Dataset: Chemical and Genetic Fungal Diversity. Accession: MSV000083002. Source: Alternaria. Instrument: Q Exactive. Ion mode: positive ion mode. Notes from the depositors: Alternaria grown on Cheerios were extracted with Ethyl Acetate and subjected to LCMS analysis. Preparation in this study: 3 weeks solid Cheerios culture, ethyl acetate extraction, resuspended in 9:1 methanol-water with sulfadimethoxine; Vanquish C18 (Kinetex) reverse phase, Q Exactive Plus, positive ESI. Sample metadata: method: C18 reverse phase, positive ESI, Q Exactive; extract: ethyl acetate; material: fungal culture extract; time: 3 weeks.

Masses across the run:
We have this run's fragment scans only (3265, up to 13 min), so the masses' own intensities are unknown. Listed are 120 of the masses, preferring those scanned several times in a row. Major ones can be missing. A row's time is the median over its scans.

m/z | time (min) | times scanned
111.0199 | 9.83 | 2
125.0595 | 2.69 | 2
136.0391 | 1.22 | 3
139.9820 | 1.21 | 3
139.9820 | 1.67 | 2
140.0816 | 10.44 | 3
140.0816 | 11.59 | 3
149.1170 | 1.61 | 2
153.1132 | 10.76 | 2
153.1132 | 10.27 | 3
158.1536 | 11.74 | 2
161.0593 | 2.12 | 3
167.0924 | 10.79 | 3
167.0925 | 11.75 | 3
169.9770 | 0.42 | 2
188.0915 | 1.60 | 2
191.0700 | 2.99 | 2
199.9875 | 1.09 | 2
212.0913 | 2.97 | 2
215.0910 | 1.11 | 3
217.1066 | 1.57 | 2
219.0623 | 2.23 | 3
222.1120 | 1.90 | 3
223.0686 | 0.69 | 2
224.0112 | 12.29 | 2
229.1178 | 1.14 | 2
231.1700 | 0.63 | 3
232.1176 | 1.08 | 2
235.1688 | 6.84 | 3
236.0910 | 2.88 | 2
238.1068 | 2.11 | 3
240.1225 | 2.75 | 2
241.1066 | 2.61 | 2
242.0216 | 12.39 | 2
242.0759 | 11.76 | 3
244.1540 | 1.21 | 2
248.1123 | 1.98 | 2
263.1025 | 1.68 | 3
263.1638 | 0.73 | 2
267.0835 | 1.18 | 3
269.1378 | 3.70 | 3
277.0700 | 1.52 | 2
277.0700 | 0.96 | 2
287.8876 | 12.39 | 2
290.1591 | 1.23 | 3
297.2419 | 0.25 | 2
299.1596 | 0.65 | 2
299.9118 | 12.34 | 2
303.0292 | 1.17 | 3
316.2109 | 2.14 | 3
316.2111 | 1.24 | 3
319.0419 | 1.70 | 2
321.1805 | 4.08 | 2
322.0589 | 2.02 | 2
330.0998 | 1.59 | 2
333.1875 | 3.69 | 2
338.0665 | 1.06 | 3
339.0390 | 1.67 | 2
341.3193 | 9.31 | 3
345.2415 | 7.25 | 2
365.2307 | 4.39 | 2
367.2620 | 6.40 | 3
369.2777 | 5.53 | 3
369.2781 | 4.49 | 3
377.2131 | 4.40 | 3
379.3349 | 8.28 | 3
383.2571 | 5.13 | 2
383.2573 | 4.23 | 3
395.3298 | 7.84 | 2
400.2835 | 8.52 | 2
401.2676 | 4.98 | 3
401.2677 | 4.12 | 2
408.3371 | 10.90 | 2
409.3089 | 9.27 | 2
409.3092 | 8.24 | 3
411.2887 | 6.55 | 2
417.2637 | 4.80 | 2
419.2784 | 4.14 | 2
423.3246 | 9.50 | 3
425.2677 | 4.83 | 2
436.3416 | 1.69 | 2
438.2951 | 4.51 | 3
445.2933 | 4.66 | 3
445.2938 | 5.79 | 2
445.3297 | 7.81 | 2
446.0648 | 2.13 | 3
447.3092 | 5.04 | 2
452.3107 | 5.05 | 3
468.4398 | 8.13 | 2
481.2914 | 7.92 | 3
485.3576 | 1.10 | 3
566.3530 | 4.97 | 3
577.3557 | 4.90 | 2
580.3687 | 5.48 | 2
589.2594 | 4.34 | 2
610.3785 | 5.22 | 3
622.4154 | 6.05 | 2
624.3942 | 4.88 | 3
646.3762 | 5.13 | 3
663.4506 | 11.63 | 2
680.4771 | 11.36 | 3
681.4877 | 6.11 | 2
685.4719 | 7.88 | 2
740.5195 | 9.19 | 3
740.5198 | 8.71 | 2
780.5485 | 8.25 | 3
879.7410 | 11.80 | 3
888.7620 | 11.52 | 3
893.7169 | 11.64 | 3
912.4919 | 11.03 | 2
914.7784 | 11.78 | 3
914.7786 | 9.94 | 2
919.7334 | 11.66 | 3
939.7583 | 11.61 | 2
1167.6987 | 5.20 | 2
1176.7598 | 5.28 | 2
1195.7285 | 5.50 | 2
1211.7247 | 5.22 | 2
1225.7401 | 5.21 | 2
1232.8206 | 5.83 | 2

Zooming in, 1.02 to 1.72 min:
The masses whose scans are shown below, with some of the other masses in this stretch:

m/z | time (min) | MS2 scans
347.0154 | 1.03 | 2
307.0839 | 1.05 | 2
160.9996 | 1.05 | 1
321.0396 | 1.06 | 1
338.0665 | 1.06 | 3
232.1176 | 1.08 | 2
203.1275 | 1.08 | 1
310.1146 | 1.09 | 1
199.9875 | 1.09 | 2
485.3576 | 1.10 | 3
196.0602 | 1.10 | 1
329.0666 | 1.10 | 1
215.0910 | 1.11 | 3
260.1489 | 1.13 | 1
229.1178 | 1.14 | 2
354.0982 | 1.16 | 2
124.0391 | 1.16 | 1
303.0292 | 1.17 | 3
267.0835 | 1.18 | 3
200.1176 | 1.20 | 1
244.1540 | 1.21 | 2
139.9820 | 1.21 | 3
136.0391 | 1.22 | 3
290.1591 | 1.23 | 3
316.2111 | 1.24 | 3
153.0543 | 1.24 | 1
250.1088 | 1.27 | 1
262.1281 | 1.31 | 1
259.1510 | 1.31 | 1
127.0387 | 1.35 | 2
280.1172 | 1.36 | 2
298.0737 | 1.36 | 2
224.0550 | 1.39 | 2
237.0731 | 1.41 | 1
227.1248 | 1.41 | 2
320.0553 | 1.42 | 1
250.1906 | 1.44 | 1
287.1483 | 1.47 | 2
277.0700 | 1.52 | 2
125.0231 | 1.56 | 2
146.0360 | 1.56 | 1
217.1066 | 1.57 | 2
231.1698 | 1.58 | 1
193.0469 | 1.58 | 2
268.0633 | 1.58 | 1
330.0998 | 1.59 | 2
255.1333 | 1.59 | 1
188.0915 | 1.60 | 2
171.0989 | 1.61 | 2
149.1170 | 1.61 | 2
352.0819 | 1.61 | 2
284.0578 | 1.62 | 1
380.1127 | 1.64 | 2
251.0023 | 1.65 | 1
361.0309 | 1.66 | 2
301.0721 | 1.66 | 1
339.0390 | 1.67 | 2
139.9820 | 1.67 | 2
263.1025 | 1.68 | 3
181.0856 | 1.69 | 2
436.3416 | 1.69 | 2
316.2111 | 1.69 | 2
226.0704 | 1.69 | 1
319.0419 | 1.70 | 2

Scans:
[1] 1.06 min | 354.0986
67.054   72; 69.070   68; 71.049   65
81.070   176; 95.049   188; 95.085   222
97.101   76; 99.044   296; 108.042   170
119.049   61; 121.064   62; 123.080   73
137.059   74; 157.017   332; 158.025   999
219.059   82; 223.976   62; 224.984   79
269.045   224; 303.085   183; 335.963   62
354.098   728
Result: By mass alone: 99.044 C5H7O2+, 97.101 C7H13+, 95.085 C7H11+, 95.049 C6H7O+, 81.070 C6H9+, 71.049 C4H7O+, 69.070 C5H9+, 67.054 C5H7+.

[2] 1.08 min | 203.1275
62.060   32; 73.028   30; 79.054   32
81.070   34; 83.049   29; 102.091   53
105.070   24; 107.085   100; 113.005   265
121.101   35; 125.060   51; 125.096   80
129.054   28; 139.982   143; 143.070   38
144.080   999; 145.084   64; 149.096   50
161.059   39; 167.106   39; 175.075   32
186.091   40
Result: Ion C10H19O4+, likely [M+H]+ of C10H18O4; structure open. Much of the strong signal is not assigned to this ion.

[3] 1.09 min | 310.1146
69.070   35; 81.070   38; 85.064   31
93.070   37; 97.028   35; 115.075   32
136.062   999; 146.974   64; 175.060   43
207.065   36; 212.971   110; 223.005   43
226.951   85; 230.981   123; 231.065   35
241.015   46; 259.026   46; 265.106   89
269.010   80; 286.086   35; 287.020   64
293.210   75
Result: Ion C12H16N5O5+, likely [M+H]+ of C12H15N5O5; structure open. Class: Purine nucleosides.
Annotated peaks: 136.062 C5H6N5+ (loss of C7H10O5); 175.060 C7H11O5+ (loss of C5H5N5)
Possible structures for C12H15N5O5 [M+H]+ (probability): CC(=O)OCC1OC(n2cnc3c(N)ncnc32)C(O)C1O (0.36); CC(=O)OC1C(O)C(CO)OC1n1cnc2c(N)ncnc21 (0.12); CC(=O)OC1C(CO)OC(n2cnc3c(N)ncnc32)C1O (0.04); none of these (0.48)

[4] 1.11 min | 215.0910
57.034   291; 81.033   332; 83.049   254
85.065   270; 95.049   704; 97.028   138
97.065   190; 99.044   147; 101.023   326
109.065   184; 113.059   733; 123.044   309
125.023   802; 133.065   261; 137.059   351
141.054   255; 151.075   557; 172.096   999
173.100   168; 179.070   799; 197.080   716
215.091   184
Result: Precursor loses H2O to 197.080, 2 H2O to 179.070, CH2O2 + H2O to 151.075, C5H8O4 to 83.049. By mass alone: 141.054 C7H9O3+, 125.023 C6H5O3+, 123.044 C7H7O2+, 113.059 C6H9O2+, 109.065 C7H9O+, 101.023 C4H5O3+, 99.044 C5H7O2+, 97.065 C6H9O+, 97.028 C5H5O2+, 95.049 C6H7O+, 85.065 C5H9O+, 83.049 C5H7O+, 81.033 C5H5O+, 57.034 C3H5O+.

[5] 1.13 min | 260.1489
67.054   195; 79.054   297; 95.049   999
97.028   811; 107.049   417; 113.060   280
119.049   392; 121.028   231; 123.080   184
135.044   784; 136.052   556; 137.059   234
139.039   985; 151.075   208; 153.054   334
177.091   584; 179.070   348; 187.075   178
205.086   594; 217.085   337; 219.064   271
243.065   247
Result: Ion formula probably C12H22NO5+. The call may need more than this one scan.
Annotated peaks: 67.054 C5H7+ (loss of C7H15NO5); 79.054 C6H7+ (loss of C6H15NO5); 95.049 C6H7O+ (loss of C6H15NO4); 97.028 C5H5O2+ (loss of C7H17NO3); 107.049 C7H7O+; 113.060 C6H9O2+ (loss of C6H13NO3); 119.049 C8H7O+; 121.028 C7H5O2+; 123.080 C8H11O+ (loss of C4H11NO4); 135.044 C8H7O2+; 136.052 C8H8O2+•; 137.059 C8H9O2+; 139.039 C7H7O3+; 151.075 C9H11O2+; 177.091 C11H13O2+; 179.070 C10H11O3+

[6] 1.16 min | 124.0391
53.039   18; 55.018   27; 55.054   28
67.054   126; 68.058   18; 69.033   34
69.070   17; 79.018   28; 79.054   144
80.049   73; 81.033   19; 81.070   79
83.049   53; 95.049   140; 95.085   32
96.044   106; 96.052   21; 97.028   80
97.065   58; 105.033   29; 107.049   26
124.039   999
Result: Composition C6H6NO2+; not identified further.

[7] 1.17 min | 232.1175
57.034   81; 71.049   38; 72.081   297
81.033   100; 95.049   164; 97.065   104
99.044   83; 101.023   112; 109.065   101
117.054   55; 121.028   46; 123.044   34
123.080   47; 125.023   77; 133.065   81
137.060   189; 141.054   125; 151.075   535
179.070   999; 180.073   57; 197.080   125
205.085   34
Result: Composition C10H18NO5+; not identified further.
Annotated peaks: 57.034 C3H5O+ (loss of C7H13NO4); 81.033 C5H5O+ (loss of C5H13NO4); 95.049 C6H7O+ (loss of C4H11NO4); 97.065 C6H9O+ (loss of C4H9NO4); 99.044 C5H7O2+ (loss of C5H11NO3); 101.023 C4H5O3+ (loss of C6H13NO2); 109.065 C7H9O+ (loss of C3H9NO4); 117.054 C5H9O3+ (loss of C5H9NO2); 121.028 C7H5O2+; 123.080 C8H11O+ (loss of C2H7NO4); 125.023 C6H5O3+; 133.065 C9H9O+; 137.060 C8H9O2+; 141.054 C7H9O3+ (loss of C3H9NO2); 151.075 C9H11O2+; 179.070 C10H11O3+ (loss of 2 H2O + NH3); 197.080 C10H13O4+ (loss of H2O + NH3)

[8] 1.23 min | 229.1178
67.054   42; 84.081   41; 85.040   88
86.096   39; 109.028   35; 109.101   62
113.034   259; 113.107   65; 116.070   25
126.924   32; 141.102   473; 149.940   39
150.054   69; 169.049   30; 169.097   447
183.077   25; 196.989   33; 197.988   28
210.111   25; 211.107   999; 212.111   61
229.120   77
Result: Ion C10H17N2O4+, likely [M+H]+ of C10H16N2O4; structure open. Class: Carboxylic acids and derivatives.
Annotated peaks: 67.054 C5H7+ (loss of C5H10N2O4); 84.081 C5H10N+ (loss of C5H7NO4); 85.040 C3H5N2O+ (loss of C7H12O3); 109.101 C8H13+ (loss of C2H4N2O4); 113.034 C4H5N2O2+ (loss of C6H12O2); 113.107 C6H13N2+ (loss of C4H4O4); 141.102 C7H13N2O+ (loss of C3H4O3); 150.054 C8H8NO2+; 169.097 C8H13N2O2+ (loss of C2H4O2); 211.107 C10H15N2O3+ (loss of H2O); 229.120 C10H17N2O4+ (precursor)
Possible structures for C10H16N2O4 [M+H]+ (probability): CC(C)CC1NC(=O)C(CC(=O)O)NC1=O (0.23); none of these (0.77)

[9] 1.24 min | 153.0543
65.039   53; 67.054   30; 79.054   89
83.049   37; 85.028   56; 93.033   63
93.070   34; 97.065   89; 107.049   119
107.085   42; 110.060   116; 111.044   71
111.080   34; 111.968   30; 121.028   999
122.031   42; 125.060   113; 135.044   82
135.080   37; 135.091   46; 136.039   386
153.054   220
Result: Ion C8H9O3+, likely [M+H]+ of C8H8O3; structure open.
Annotated peaks: 65.039 C5H5+ (loss of C3H4O3); 79.054 C6H7+ (loss of C2H2O3); 85.028 C4H5O2+ (loss of C4H4O); 93.033 C6H5O+ (loss of C2H4O2); 97.065 C6H9O+ (loss of C2O2); 107.049 C7H7O+ (loss of CH2O2); 111.044 C6H7O2+ (loss of C2H2O); 121.028 C7H5O2+ (loss of CH4O); 125.060 C7H9O2+ (loss of CO); 135.044 C8H7O2+ (loss of H2O); 153.054 C8H9O3+ (precursor)

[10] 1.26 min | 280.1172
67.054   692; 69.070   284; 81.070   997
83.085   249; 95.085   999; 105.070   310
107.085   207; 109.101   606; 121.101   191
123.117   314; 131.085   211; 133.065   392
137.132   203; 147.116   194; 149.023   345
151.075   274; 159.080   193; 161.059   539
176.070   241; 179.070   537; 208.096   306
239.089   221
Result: Ion formula probably C14H18NO5+.
Annotated peaks: 67.054 C5H7+; 69.070 C5H9+; 81.070 C6H9+ (loss of C8H9NO5); 83.085 C6H11+ (loss of C8H7NO5); 95.085 C7H11+ (loss of C7H7NO5); 105.070 C8H9+ (loss of C6H9NO5); 107.085 C8H11+ (loss of C6H7NO5); 109.101 C8H13+ (loss of C6H5NO5); 121.101 C9H13+ (loss of C5H5NO5); 123.117 C9H15+ (loss of C5H3NO5); 131.085 C10H11+ (loss of C4H7NO5); 133.065 C9H9O+ (loss of C5H9NO4); 147.116 C11H15+ (loss of C3H3NO5); 149.023 C8H5O3+ (loss of C6H13NO2); 151.075 C9H11O2+ (loss of C5H7NO3); 159.080 C11H11O+ (loss of C3H7NO4); 161.059 C10H9O2+ (loss of C4H9NO3); 176.070 C10H10NO2+ (loss of C4H8O3); 179.070 C10H11O3+ (loss of C4H7NO2); 208.096 C11H14NO3+ (loss of C3H4O2)
Possible structures for C14H17NO5 [M+H]+ (probability): C=C1C(O)C2(C(=O)N1OC)C(=CCC)C=CC(=O)C2O (0.21); none of these (0.79)

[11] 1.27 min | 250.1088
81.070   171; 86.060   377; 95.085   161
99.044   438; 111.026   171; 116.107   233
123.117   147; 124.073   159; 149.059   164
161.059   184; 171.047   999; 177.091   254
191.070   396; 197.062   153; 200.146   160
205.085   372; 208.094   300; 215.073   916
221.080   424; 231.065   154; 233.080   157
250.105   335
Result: Composition C10H20NO4S+; not identified further.
Annotated peaks: 81.070 C6H9+ (loss of C4H11NO4S); 95.085 C7H11+ (loss of C3H9NO4S); 99.044 C5H7O2+ (loss of C5H13NO2S); 111.026 C6H7S+; 123.117 C9H15+ (loss of CH5NO4S); 149.059 C9H9O2+; 171.047 C8H11O2S+; 197.062 C10H13O2S+ (loss of 2 H2O + NH3); 215.073 C10H15O3S+ (loss of H2O + NH3)

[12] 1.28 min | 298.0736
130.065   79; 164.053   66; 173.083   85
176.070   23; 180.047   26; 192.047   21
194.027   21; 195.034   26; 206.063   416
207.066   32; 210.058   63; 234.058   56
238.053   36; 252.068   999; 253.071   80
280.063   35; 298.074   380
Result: Ion C13H16NO5S+, likely [M+H]+ of C13H15NO5S; structure open.
Annotated peaks: 130.065 C9H8N+ (loss of C4H8O5S); 164.053 C9H10NS+ (loss of C4H6O5); 206.063 C11H12NOS+ (loss of C2H4O4); 210.058 C10H12NO2S+ (loss of C3H4O3); 234.058 C12H12NO2S+ (loss of CH2O2 + H2O); 252.068 C12H14NO3S+ (loss of CH2O2); 298.074 C13H16NO5S+ (precursor)

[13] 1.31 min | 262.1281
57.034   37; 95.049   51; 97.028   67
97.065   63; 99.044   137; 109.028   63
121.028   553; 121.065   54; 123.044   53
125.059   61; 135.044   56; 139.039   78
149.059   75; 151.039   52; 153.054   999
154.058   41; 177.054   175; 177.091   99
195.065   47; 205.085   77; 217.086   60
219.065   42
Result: Ion C11H20NO6+, likely [M+NH4]+ of C11H16O6; structure open.
Annotated peaks: 95.049 C6H7O+ (loss of C5H13NO5); 97.028 C5H5O2+ (loss of C6H15NO4); 97.065 C6H9O+ (loss of C5H11NO5); 99.044 C5H7O2+ (loss of C6H13NO4); 109.028 C6H5O2+; 121.028 C7H5O2+; 121.065 C8H9O+; 123.044 C7H7O2+; 125.059 C7H9O2+ (loss of C4H11NO4); 135.044 C8H7O2+; 139.039 C7H7O3+; 149.059 C9H9O2+; 151.039 C8H7O3+; 153.054 C8H9O3+; 177.054 C10H9O3+; 195.065 C10H11O4+

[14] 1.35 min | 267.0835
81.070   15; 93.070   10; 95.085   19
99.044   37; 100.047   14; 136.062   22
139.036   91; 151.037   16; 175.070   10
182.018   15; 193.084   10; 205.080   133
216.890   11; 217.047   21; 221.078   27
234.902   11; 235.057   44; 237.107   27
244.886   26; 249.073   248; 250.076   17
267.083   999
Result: Ion C11H16NaO6+, likely [M+Na]+ of C11H16O6; structure open.
Annotated peaks: 81.070 C6H9+ (loss of C5H7NaO6); 93.070 C7H9+ (loss of C4H7NaO6); 95.085 C7H11+ (loss of C4H5NaO6); 99.044 C5H7O2+ (loss of C6H9NaO4); 139.036 C5H8NaO3+ (loss of C6H8O3); 151.037 C6H8NaO3+ (loss of C5H8O3); 221.078 C10H14NaO4+ (loss of CH2O2); 235.057 C10H12NaO5+ (loss of CH4O); 249.073 C11H14NaO5+ (loss of H2O); 267.083 C11H16NaO6+ (precursor)

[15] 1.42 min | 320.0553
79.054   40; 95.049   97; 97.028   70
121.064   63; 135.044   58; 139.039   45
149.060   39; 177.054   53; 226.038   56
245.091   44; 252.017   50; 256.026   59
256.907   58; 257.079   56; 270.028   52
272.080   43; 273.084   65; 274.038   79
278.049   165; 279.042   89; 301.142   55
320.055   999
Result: Composition C13H15NNaO5S+; not identified further. This ion alone may not settle the call.

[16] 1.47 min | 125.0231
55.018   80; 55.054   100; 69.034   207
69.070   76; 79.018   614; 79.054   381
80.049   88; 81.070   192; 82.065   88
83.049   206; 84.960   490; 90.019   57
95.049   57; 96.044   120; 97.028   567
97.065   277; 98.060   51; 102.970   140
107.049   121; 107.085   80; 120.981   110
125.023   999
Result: Ion C6H5O3+, likely [M+H]+ of C6H4O3; structure open.

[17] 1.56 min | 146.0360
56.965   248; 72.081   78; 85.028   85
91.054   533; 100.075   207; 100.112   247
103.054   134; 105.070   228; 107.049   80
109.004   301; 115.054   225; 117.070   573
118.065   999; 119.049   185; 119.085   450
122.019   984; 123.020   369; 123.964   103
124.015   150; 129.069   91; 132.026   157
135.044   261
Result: Not annotated.

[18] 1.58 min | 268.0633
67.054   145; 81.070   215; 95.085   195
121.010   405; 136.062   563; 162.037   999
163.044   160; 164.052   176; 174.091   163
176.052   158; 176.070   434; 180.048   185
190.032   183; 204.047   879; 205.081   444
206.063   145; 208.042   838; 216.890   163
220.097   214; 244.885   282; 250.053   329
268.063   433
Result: Best formula C12H13NO4S as [M+H]+; not identified further.
Annotated peaks: 67.054 C5H7+; 81.070 C6H9+ (loss of C6H5NO4S); 95.085 C7H11+ (loss of C5H3NO4S); 121.010 C7H5S+ (loss of C5H9NO4); 162.037 C9H8NS+ (loss of C3H6O4); 163.044 C9H9NS+•; 164.052 C9H10NS+ (loss of C3H4O4); 174.091 C11H12NO+ (loss of CH2O3S); 176.052 C10H10NS+ (loss of C2H4O4); 176.070 C10H10NO2+ (loss of C2H4O2S); 180.048 C9H10NOS+ (loss of C3H4O3); 190.032 C10H8NOS+ (loss of C2H6O3); 204.047 C11H10NOS+ (loss of CH2O2 + H2O); 206.063 C11H12NOS+ (loss of CH2O3); 208.042 C10H10NO2S+ (loss of C2H4O2); 220.097 C12H14NO3+ (loss of OS); 250.053 C12H12NO3S+ (loss of H2O); 268.063 C12H14NO4S+ (precursor)

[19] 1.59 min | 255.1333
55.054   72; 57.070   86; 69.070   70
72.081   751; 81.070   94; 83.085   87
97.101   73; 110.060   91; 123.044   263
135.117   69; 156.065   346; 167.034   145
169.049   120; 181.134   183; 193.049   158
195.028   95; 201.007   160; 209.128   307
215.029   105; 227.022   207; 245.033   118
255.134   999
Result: Ion C12H19N2O4+, likely [M+H]+ of C12H18N2O4; structure open.
Annotated peaks: 55.054 C4H7+; 57.070 C4H9+ (loss of C8H10N2O4); 69.070 C5H9+ (loss of C7H10N2O4); 72.081 C4H10N+ (loss of C8H9NO4); 81.070 C6H9+ (loss of C6H10N2O4); 83.085 C6H11+ (loss of C6H8N2O4); 97.101 C7H13+ (loss of C5H6N2O4); 110.060 C6H8NO+ (loss of C6H11NO3); 123.044 C7H7O2+ (loss of C5H12N2O2); 135.117 C10H15+ (loss of C2H4N2O4); 156.065 C7H10NO3+ (loss of C5H9NO); 167.034 C8H7O4+ (loss of C4H12N2); 169.049 C8H9O4+ (loss of C4H10N2); 181.134 C10H17N2O+ (loss of C2H2O3); 209.128 C11H17N2O2+ (loss of CH2O2); 255.134 C12H19N2O4+ (precursor)
Possible structures for C12H18N2O4 [M+H]+ (probability): Gramipiperazine A, CC(C)C1NC(=O)C2CCCC(C(=O)O)N2C1=O (0.10); none of these (0.90)

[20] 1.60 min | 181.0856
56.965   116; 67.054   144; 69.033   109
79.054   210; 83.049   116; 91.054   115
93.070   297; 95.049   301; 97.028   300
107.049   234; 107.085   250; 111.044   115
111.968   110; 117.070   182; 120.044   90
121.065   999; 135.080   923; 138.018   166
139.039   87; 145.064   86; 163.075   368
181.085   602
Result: Composition C10H13O3+; not identified further.
Annotated peaks: 67.054 C5H7+ (loss of C5H6O3); 69.033 C4H5O+ (loss of C6H8O2); 79.054 C6H7+ (loss of C4H6O3); 83.049 C5H7O+ (loss of C5H6O2); 91.054 C7H7+ (loss of C3H6O3); 93.070 C7H9+ (loss of C3H4O3); 95.049 C6H7O+ (loss of C4H6O2); 97.028 C5H5O2+ (loss of C5H8O); 107.049 C7H7O+ (loss of C3H6O2); 107.085 C8H11+ (loss of C2H2O3); 111.044 C6H7O2+ (loss of C4H6O); 117.070 C9H9+ (loss of CH2O2 + H2O); 121.065 C8H9O+ (loss of C2H4O2); 135.080 C9H11O+ (loss of CH2O2); 139.039 C7H7O3+ (loss of C3H6); 145.064 C10H9O+ (loss of 2 H2O); 163.075 C10H11O2+ (loss of H2O); 181.085 C10H13O3+ (precursor)

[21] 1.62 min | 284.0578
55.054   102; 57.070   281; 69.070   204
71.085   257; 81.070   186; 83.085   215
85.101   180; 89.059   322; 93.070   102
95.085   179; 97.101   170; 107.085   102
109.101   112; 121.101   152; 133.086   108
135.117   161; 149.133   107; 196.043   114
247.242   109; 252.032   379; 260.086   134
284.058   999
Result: Candidate ion formulas, none certain: C12H14NO5S+ 0.89. The first would be C12H13NO5S as [M+H]+. If C12H14NO5S+: fragment formulas: 252.032 C11H10NO4S+, 196.043 C9H10NO2S+, 121.101 C9H13+, 107.085 C8H11+, 95.085 C7H11+, 93.070 C7H9+, 89.059 C4H9O2+, 83.085 C6H11+, 81.070 C6H9+, 69.070 C5H9+, 57.070 C4H9+, 55.054 C4H7+. Precursor loses CH4O to 252.032.

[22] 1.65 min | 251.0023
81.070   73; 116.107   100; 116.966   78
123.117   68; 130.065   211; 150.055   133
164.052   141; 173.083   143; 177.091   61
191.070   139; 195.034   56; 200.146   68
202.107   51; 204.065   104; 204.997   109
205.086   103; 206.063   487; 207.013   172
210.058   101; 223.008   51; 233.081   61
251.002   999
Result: Precursor loses CO to 223.008, CO2 to 207.013, CH2O2 to 204.997.

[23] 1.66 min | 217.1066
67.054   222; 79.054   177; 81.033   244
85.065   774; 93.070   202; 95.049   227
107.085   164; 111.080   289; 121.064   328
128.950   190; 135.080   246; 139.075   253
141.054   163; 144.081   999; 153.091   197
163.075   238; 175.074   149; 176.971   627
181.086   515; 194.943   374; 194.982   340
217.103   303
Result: Ion C10H17O5+, likely [M+H]+ of C10H16O5; structure open.
Annotated peaks: 67.054 C5H7+ (loss of C5H10O5); 79.054 C6H7+ (loss of C4H10O5); 81.033 C5H5O+ (loss of C5H12O4); 85.065 C5H9O+ (loss of C5H8O4); 93.070 C7H9+ (loss of C3H8O5); 95.049 C6H7O+ (loss of C4H10O4); 107.085 C8H11+ (loss of C2H6O5); 111.080 C7H11O+ (loss of C3H6O4); 121.064 C8H9O+; 135.080 C9H11O+; 139.075 C8H11O2+ (loss of C2H6O3); 141.054 C7H9O3+ (loss of C3H8O2); 153.091 C9H13O2+ (loss of CH2O2 + H2O); 163.075 C10H11O2+ (loss of 3 H2O); 181.086 C10H13O3+ (loss of 2 H2O)

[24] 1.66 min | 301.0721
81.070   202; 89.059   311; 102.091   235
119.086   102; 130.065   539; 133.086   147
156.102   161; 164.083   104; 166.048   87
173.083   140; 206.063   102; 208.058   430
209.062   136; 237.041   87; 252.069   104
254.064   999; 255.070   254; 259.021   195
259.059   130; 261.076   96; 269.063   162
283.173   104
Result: By mass alone: 133.086 C6H13O3+, 130.065 C9H8N+, 119.086 C9H11+, 89.059 C4H9O2+, 81.070 C6H9+. Possible markers: 130.065 (indole methylene), 89.059 (polyethylene glycol unit).

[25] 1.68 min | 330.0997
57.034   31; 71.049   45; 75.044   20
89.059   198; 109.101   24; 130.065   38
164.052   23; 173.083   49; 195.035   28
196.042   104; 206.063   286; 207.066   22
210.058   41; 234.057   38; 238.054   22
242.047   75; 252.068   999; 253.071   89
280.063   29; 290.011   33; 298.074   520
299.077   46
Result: Ion C14H20NO6S+, likely [M+H]+ of C14H19NO6S; structure open.
Annotated peaks: 71.049 C4H7O+; 89.059 C4H9O2+; 196.042 C9H10NO2S+ (loss of C5H10O4); 206.063 C11H12NOS+ (loss of C3H8O5); 210.058 C10H12NO2S+ (loss of C4H8O4); 242.047 C10H12NO4S+ (loss of C4H8O2); 252.068 C12H14NO3S+ (loss of C2H6O3); 298.074 C13H16NO5S+ (loss of CH4O)

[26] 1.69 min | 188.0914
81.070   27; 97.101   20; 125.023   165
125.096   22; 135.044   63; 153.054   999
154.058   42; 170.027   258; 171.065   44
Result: Ion C8H14NO4+, likely [M+NH4]+ of C8H10O4; structure open. Class: Furans.
Annotated peaks: 125.023 C6H5O3+; 135.044 C8H7O2+ (loss of 2 H2O + NH3); 153.054 C8H9O3+ (loss of H2O + NH3); 171.065 C8H11O4+ (loss of NH3)

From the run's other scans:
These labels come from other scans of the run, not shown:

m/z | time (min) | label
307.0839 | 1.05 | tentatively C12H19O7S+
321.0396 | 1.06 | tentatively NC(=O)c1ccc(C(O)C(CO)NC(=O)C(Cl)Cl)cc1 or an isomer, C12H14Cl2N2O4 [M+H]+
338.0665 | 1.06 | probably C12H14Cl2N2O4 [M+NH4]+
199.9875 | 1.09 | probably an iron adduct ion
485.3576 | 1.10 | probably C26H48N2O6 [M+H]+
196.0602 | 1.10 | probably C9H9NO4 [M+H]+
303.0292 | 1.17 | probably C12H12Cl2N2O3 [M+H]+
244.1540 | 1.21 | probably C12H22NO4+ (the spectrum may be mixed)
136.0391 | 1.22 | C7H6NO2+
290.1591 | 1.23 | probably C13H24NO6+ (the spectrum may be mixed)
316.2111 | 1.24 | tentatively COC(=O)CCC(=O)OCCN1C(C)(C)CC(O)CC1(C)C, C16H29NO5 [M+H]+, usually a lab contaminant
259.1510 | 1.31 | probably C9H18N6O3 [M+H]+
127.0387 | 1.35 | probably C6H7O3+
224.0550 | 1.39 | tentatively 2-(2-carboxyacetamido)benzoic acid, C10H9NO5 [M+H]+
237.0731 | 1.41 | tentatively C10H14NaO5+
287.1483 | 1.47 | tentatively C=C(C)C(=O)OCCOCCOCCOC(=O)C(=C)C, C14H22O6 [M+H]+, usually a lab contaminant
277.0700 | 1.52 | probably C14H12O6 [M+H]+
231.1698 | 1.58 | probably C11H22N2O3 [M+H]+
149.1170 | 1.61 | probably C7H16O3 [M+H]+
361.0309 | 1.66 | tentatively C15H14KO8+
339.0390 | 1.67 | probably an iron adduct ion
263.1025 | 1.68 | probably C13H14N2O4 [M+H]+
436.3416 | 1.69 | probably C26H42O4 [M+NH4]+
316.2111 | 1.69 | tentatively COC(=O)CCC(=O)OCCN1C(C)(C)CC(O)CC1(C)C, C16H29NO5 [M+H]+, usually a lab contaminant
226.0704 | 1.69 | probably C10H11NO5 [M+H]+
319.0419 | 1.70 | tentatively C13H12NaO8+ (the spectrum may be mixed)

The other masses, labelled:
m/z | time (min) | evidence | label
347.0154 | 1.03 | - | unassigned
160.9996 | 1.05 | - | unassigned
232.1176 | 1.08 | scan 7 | C10H18NO5+
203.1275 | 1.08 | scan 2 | probably C10H18O4 [M+H]+ (the spectrum may be mixed)
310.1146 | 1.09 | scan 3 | probably C12H15N5O5 [M+H]+
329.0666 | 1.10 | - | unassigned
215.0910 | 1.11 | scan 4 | unassigned
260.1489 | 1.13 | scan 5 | tentatively C12H22NO5+
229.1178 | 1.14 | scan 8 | probably C10H16N2O4 [M+H]+
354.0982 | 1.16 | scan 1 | unassigned
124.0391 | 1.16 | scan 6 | probably C6H6NO2+
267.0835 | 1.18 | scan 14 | probably C11H16O6 [M+Na]+
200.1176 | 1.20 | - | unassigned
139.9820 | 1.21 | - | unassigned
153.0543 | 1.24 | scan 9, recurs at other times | probably C8H8O3 [M+H]+ (perhaps background, or a peak's tail)
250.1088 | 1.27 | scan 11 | C10H20NO4S+
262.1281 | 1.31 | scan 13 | probably C11H16O6 [M+NH4]+
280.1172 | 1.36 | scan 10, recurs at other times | tentatively C14H18NO5+ (perhaps background, or a peak's tail)
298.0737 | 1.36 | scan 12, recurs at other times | probably C13H15NO5S [M+H]+ (perhaps background, or a peak's tail)
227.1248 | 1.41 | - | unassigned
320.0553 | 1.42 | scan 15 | probably C13H15NNaO5S+
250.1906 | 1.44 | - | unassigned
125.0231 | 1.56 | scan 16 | probably C6H4O3 [M+H]+
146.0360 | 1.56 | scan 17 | unassigned
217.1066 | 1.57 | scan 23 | probably C10H16O5 [M+H]+
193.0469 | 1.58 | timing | probably [M+Na]+ of the molecule that gives 188.0915 (C8H10O4)
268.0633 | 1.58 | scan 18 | probably C12H13NO4S [M+H]+
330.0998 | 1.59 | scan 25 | probably C14H19NO6S [M+H]+
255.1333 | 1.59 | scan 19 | probably C12H18N2O4 [M+H]+
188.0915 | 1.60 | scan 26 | probably C8H10O4 [M+NH4]+
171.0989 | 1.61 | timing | probably [M+Na]+ of the molecule that gives 149.1170 (C7H16O3)
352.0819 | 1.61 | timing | probably [M+Na]+ of the molecule that gives 330.0998 (C14H19NO6S)
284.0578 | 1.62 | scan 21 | unassigned
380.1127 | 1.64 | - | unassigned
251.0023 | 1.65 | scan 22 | unassigned
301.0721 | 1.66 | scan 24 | unassigned
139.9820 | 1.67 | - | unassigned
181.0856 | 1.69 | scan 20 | C10H13O3+

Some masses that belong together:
- At 1.59 min, 2 masses probably come from one molecule, C14H19NO6S: 330.0998 [M+H]+ and 352.0819 [M+Na]+.
- At 1.60 min, 2 masses probably come from one molecule, C8H10O4: 188.0915 [M+NH4]+ and 193.0469 [M+Na]+.
- At 1.61 min, 2 masses probably come from one molecule, C7H16O3: 149.1170 [M+H]+ and 171.0989 [M+Na]+.